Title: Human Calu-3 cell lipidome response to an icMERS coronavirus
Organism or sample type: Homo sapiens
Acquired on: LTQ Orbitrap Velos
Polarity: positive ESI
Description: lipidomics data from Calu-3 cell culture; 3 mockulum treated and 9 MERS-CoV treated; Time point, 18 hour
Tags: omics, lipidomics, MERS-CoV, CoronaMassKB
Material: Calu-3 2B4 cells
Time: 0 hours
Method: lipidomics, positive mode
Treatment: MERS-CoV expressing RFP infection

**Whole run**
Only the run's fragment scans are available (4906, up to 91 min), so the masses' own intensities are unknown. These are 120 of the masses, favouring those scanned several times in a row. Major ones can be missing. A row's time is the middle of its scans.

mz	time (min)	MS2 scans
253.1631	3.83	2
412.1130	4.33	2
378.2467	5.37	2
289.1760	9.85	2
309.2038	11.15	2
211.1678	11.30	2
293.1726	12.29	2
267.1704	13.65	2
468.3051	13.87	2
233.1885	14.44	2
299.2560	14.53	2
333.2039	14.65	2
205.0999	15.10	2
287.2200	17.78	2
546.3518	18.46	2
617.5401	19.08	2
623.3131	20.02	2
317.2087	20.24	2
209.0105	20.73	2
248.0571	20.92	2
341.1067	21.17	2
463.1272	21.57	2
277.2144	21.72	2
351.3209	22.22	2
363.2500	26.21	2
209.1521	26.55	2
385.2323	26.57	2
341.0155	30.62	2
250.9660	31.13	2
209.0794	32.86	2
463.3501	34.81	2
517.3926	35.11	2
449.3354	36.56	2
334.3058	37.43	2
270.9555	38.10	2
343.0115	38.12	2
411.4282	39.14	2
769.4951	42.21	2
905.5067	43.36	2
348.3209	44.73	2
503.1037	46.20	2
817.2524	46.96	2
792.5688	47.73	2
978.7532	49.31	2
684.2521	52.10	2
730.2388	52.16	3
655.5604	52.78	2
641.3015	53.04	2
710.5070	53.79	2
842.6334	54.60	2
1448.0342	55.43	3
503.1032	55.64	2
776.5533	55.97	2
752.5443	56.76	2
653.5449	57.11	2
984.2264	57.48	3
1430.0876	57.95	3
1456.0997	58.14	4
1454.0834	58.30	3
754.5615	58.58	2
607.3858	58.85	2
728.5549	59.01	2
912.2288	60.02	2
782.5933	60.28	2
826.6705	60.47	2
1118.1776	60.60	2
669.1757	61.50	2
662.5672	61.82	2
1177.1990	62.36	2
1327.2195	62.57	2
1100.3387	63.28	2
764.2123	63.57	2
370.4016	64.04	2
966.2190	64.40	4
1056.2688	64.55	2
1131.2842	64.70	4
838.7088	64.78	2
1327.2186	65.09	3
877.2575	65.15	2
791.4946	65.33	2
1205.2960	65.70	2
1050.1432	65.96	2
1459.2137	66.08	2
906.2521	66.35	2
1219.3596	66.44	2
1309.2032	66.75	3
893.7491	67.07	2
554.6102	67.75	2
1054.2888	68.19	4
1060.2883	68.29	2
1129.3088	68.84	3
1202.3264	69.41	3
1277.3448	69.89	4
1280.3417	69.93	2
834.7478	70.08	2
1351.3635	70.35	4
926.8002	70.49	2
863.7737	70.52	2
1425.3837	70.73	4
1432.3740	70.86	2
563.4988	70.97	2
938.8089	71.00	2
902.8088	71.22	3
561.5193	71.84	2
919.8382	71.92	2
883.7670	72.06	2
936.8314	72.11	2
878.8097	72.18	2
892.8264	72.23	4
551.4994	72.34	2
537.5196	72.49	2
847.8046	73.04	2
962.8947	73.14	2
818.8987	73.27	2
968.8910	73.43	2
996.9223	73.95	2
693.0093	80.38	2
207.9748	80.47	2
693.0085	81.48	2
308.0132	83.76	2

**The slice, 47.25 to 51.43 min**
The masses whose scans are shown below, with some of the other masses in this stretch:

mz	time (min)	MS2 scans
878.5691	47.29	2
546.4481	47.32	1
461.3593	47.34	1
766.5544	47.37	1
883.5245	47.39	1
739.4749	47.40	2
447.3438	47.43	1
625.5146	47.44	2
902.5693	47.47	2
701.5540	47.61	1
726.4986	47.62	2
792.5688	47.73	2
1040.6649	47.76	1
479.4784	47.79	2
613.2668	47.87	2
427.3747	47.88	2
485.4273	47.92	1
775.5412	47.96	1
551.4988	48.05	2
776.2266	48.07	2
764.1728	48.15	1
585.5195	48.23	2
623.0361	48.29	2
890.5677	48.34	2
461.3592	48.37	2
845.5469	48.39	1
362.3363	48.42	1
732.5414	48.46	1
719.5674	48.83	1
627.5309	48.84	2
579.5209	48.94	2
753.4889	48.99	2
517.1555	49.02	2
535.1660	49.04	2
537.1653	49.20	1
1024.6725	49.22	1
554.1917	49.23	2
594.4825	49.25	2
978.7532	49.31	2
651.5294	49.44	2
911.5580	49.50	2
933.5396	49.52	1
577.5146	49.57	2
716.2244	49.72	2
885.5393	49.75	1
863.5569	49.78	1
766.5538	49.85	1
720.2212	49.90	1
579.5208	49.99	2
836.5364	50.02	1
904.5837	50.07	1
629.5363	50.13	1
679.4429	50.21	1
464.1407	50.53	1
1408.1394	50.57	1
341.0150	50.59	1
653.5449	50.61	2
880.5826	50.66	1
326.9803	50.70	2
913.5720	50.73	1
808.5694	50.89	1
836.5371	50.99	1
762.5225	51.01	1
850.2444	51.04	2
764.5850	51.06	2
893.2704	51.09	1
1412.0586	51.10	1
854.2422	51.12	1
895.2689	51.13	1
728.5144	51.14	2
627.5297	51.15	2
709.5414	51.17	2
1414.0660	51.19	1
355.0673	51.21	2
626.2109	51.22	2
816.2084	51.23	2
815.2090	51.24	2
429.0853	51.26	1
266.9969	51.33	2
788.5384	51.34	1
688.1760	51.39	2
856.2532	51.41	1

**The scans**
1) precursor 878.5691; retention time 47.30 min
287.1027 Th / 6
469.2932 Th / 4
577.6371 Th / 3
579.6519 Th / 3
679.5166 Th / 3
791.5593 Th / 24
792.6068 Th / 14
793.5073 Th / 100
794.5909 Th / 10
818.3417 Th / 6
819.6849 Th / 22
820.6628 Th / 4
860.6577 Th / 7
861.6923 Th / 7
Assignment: Ion formula probably C45H85NO13P+. This ion alone may not settle the call. Confidence 0.56.

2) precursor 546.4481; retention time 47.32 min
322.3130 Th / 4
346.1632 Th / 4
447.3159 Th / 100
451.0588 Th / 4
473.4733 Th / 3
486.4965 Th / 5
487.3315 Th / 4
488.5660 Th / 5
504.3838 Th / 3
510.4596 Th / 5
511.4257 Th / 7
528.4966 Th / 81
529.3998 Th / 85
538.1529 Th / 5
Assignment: Composition C34H60NO4+; not identified further. This scan alone may not settle the call. Some main peaks are unassigned, so the spectrum may be mixed.

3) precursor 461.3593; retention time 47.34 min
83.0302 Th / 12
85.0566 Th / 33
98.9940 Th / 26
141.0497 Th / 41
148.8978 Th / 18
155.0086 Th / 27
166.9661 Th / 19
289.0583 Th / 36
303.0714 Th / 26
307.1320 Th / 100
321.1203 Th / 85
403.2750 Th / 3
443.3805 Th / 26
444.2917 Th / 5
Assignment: Composition C29H49O4+; not identified further. This scan alone may not settle the call. Some main peaks are unassigned, so the spectrum may be mixed.

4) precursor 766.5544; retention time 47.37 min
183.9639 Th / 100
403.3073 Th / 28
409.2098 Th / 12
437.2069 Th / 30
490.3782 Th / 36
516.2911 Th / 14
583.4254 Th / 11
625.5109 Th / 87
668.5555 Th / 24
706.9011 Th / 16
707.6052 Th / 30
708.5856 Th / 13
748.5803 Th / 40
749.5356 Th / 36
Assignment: Ion formula probably C40H81NO10P+. This scan alone may not settle the call.

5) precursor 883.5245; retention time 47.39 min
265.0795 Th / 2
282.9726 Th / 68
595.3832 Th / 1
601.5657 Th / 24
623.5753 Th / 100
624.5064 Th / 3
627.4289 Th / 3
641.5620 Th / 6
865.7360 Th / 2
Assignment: Ion C45H81NaO13P+, likely [M+Na]+ of C45H81O13P; structure open. This scan alone may not settle the call. Confidence 0.88.

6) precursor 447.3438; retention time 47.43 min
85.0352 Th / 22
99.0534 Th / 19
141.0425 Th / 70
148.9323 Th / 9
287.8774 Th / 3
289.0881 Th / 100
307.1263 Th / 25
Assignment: Ion formula probably C28H47O4+. This scan alone may not settle the call. Some main peaks are unassigned, so the spectrum may be mixed.

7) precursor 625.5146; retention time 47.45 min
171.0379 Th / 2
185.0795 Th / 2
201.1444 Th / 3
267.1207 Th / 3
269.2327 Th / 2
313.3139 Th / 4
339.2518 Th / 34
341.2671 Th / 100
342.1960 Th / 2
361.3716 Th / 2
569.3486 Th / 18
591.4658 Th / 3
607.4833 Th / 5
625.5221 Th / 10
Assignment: Ion formula probably C41H69O4+. This scan alone may not settle the call. Confidence 0.77.

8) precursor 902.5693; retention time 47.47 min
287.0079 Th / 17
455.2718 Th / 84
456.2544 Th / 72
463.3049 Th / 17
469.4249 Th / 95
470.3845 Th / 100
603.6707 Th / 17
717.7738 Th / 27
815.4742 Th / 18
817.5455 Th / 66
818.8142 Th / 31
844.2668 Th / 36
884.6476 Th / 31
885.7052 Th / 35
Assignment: Ion formula probably C47H85NO13P+.

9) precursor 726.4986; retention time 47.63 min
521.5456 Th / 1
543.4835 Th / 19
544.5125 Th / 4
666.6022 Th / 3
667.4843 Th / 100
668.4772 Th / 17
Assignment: Ion formula probably C38H74NNaO8P+. This scan alone may not settle the call. Some main peaks are unassigned, so the spectrum may be mixed.

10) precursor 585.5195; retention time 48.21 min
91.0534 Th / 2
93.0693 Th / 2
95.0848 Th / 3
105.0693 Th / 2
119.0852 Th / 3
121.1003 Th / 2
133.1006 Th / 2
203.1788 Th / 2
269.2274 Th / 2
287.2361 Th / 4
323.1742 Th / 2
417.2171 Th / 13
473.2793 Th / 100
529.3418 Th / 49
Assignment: Ion formula probably C39H69O3+. This ion alone may not settle the call. Some main peaks are unassigned, so the spectrum may be mixed.

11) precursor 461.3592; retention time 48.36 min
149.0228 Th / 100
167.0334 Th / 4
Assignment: Ion C29H49O4+, likely [M+H]+ of C29H48O4; structure open. Confidence 0.97. Class: Benzene and substituted derivatives.
Ranked candidates for C29H48O4 [M+H]+:
  1-O-decyl 2-O-undecyl benzene-1,2-dicarboxylate, CCCCCCCCCCCOC(=O)c1ccccc1C(=O)OCCCCCCCCCC, p=25%
  CCCCCCCCCCCCCCOC(=O)c1ccccc1C(=O)OC(C(C)C)C(C)C, p=4%
  2-O-heptan-2-yl 1-O-tetradecyl benzene-1,2-dicarboxylate, CCCCCCCCCCCCCCOC(=O)c1ccccc1C(=O)OC(C)CCCCC, p=3%
  1-O-decyl 2-O-(9-methyldecyl) benzene-1,2-dicarboxylate, CCCCCCCCCCOC(=O)c1ccccc1C(=O)OCCCCCCCCC(C)C, p=3%
  other, p=65%

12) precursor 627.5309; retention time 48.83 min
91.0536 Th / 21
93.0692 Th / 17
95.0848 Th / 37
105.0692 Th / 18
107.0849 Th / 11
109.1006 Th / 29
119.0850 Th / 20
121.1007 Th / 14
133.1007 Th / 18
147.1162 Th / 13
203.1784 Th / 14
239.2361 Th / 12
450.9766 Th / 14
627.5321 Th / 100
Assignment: Ion C41H71O4+, likely [M+H-H2O]+ of C41H72O5; structure open. Confidence 0.96.

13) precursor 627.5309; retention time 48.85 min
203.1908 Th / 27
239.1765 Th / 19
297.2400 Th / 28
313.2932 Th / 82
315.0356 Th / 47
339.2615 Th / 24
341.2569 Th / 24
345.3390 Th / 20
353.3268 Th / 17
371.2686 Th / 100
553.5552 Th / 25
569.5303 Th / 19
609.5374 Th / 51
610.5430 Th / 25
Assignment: Composition C41H71O4+; not identified further. This scan alone may not settle the call. Some main peaks are unassigned, so the spectrum may be mixed.

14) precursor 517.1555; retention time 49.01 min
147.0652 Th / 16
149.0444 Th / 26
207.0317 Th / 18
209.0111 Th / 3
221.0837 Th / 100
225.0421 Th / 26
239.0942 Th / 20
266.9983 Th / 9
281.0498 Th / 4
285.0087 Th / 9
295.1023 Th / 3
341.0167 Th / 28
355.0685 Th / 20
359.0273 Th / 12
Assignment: Reads as siloxane background ion. Confidence 0.95.

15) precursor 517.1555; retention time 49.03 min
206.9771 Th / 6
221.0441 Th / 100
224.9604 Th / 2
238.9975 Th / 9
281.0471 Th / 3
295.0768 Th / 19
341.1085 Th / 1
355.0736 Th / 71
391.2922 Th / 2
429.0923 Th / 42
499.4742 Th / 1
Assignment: Reads as siloxane background ion. This scan alone may not settle the call. Confidence 0.93.

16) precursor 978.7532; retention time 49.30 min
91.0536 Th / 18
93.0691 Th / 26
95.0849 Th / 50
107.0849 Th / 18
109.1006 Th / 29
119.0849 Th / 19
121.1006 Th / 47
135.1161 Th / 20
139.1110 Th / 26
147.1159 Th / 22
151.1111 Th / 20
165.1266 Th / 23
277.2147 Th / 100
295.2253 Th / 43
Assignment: Ion C57H104NO11+, likely [M+NH4]+ of C57H100O11; structure open. Confidence 0.76. Class: Glycerolipids.

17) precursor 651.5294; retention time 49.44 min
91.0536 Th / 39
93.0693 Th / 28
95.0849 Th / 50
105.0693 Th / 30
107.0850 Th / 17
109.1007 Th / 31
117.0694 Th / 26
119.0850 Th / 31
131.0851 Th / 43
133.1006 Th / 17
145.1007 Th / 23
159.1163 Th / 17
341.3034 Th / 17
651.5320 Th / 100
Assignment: Composition C43H71O4+; not identified further. Confidence 0.97.

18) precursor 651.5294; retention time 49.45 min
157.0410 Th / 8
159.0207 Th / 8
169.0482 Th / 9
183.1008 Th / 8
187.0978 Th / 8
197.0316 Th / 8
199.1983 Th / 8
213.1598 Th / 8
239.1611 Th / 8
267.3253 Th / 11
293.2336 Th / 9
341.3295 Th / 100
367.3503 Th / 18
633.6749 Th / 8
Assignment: Composition C43H71O4+; not identified further. This scan alone may not settle the call. Some main peaks are unassigned, so the spectrum may be mixed.

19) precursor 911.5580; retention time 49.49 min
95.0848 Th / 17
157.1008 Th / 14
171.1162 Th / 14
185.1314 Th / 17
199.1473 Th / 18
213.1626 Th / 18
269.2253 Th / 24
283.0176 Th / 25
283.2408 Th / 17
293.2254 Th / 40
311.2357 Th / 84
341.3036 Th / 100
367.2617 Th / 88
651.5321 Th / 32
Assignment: Ion C49H84O13P+, likely [M+H]+ of C49H83O13P; structure open. Confidence 0.92.

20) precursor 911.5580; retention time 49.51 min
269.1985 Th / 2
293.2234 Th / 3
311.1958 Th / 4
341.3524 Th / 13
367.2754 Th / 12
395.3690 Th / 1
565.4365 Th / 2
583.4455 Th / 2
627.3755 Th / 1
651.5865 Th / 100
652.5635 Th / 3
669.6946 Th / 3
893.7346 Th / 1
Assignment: Ion C49H84O13P+, likely [M+H]+ of C49H83O13P; structure open. This scan alone may not settle the call. Confidence 0.87.

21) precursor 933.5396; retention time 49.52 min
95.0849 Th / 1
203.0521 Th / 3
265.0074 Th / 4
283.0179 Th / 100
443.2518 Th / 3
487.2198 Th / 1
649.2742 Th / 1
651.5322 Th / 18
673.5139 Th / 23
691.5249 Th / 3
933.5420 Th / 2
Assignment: Elutes with scan 19, and the two masses fit one molecule, C49H83O13P, as [M+H]+ there and [M+Na]+ here. [M+Na]+ of PI 40:6, C49H83O13P. Confidence 0.98.

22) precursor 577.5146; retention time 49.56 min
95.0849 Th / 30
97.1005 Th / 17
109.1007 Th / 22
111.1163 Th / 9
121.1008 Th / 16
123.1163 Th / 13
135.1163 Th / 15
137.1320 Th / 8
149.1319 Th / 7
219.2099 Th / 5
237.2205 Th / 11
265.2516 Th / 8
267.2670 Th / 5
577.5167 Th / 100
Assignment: Composition C37H69O4+; not identified further. Confidence 1.00.

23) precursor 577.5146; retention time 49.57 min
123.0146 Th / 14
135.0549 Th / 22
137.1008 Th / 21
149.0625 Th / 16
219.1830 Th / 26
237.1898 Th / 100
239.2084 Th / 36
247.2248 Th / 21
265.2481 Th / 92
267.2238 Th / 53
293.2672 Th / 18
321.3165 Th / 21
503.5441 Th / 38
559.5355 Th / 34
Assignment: Composition C37H69O4+; not identified further. This scan alone may not settle the call.

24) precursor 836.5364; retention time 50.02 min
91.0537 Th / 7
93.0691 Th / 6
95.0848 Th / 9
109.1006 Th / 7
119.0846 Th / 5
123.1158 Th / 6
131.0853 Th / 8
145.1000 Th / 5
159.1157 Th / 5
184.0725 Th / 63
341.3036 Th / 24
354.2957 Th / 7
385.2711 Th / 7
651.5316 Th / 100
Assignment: PS 40:6, C46H78NO10P, [M+H]+; phosphatidylserine by its class-specific fragments.

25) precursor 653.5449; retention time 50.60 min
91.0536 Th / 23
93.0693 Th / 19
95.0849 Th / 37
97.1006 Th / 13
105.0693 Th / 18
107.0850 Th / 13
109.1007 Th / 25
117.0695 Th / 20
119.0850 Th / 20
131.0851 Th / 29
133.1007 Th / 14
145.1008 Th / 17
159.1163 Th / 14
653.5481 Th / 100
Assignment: Composition C43H73O4+; not identified further. Confidence 0.98.

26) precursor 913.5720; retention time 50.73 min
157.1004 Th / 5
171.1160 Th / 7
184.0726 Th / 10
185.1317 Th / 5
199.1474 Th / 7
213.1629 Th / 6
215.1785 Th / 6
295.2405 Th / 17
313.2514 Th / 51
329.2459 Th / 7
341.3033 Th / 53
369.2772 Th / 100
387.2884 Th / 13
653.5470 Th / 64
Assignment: Ion C49H86O13P+, likely [M+H]+ of C49H85O13P; structure open. Confidence 0.99.

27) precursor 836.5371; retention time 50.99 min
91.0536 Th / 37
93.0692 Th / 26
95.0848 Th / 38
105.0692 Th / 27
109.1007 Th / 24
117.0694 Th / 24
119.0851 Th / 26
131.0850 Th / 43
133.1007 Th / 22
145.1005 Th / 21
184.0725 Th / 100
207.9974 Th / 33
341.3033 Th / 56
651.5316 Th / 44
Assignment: Fragments are those of a phosphatidylserine. Mass fits PS 40:6, C46H78NO10P, as [M+H]+.

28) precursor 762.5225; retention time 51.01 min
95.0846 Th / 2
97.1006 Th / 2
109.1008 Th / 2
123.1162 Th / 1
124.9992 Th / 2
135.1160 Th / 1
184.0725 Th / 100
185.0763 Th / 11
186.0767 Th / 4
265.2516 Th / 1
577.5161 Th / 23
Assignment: Ion C40H77NO10P+, likely [M+H]+ of C40H76NO10P; structure open. Confidence 1.00. Class: Glycerophospholipids.

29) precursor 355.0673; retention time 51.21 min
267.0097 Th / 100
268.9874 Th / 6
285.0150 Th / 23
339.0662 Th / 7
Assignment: Reads as siloxane background ion. This scan alone may not settle the call. Confidence 0.93.

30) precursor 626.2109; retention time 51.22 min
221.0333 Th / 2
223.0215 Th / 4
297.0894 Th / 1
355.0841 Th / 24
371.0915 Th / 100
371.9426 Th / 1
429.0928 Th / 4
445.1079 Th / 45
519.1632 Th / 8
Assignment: Reads as siloxane background ion. This scan alone may not settle the call. Confidence 0.93.

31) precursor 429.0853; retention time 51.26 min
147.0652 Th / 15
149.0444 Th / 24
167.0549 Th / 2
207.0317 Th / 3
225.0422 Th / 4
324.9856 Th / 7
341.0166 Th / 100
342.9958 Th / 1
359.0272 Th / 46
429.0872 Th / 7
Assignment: Reads as siloxane background ion. Confidence 0.95.

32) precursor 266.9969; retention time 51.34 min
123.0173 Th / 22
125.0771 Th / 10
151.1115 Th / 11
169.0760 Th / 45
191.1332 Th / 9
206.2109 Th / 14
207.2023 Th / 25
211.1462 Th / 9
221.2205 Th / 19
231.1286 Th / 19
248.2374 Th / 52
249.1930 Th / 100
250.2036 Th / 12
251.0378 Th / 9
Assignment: Formula: undetermined. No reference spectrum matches.

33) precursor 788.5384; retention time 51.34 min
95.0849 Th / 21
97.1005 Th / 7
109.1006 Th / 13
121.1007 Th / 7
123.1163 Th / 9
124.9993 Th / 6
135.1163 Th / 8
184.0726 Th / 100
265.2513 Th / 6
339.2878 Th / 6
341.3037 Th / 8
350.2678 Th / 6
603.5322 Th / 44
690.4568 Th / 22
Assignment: phosphatidylserine; PS 36:2; C42H78NO10P; [M+H]+.

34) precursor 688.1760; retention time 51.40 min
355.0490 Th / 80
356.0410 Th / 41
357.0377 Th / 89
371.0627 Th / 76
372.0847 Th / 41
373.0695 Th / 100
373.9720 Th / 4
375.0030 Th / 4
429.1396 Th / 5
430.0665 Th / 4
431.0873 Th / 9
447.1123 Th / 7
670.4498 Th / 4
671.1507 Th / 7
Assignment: Reads as siloxane background ion. This scan alone may not settle the call. Confidence 0.93.

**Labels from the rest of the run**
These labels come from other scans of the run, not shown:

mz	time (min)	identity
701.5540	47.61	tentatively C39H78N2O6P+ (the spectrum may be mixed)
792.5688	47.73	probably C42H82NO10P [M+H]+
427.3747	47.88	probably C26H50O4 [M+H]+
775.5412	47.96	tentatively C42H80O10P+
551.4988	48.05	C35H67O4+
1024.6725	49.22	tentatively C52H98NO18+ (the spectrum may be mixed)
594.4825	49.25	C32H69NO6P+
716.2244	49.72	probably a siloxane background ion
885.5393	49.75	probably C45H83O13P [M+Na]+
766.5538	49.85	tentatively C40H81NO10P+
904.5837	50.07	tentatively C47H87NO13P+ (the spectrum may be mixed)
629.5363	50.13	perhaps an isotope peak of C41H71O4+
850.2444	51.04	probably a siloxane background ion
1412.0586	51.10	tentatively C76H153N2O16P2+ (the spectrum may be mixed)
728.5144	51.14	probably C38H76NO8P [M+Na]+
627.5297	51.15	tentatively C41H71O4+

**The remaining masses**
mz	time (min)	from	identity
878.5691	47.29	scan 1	tentatively C45H85NO13P+
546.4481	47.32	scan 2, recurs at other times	probably C34H60NO4+ (the spectrum may be mixed) (perhaps background, or a peak's tail)
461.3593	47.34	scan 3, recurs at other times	probably C29H49O4+ (the spectrum may be mixed) (perhaps background, or a peak's tail)
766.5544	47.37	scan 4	tentatively C40H81NO10P+
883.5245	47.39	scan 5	probably C45H81O13P [M+Na]+
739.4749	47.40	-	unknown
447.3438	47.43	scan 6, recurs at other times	tentatively C28H47O4+ (the spectrum may be mixed) (perhaps background, or a peak's tail)
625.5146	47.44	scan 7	tentatively C41H69O4+
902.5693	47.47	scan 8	tentatively C47H85NO13P+
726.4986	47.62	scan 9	tentatively C38H74NNaO8P+ (the spectrum may be mixed)
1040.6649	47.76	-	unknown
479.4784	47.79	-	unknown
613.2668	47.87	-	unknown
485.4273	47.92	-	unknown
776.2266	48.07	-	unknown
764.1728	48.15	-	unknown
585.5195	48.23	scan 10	tentatively C39H69O3+ (the spectrum may be mixed)
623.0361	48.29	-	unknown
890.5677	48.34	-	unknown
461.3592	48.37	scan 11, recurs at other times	probably C29H48O4 [M+H]+ (perhaps background, or a peak's tail)
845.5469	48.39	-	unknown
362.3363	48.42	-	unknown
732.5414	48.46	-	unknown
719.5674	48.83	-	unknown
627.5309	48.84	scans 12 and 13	probably C41H72O5 [M+H-H2O]+
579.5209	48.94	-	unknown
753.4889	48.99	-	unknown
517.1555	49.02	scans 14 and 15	probably a siloxane background ion
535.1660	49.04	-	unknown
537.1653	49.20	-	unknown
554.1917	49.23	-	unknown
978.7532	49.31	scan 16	probably C57H100O11 [M+NH4]+
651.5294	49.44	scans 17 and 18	C43H71O4+
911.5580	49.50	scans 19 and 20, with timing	probably [M+H]+ of the molecule that gives 933.5396 (PI 40:6)
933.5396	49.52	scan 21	PI 40:6, C49H83O13P [M+Na]+
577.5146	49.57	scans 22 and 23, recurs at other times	C37H69O4+ (perhaps background, or a peak's tail)
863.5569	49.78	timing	probably [M+H]+ of the molecule that gives 885.5393 (C45H83O13P)
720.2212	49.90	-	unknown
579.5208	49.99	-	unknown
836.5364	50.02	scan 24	PS 40:6, C46H78NO10P [M+H]+
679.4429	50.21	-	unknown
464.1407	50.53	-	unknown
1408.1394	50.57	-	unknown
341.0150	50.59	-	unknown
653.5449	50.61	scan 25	C43H73O4+
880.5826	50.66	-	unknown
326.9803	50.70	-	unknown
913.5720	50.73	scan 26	probably C49H85O13P [M+H]+
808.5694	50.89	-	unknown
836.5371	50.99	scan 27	PS 40:6, C46H78NO10P [M+H]+
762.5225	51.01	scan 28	probably C40H76NO10P [M+H]+
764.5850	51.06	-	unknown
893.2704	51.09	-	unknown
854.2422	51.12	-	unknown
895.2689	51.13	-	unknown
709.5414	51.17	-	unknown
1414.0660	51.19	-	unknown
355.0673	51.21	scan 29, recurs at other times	probably a siloxane background ion (perhaps background, or a peak's tail)
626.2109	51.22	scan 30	probably a siloxane background ion
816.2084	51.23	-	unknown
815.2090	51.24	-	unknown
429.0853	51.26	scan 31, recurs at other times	probably a siloxane background ion (perhaps background, or a peak's tail)
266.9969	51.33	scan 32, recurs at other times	unknown (perhaps background, or a peak's tail)
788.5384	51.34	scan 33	PS 36:2, C42H78NO10P [M+H]+
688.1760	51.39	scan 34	probably a siloxane background ion
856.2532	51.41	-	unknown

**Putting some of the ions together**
- At 49.52 min, 2 masses probably come from one molecule, PI 40:6 (C49H83O13P): 933.5396 [M+Na]+ and 911.5580 [M+H]+.
- At 49.75 min, 2 masses probably come from one molecule, C45H83O13P: 885.5393 [M+Na]+ and 863.5569 [M+H]+.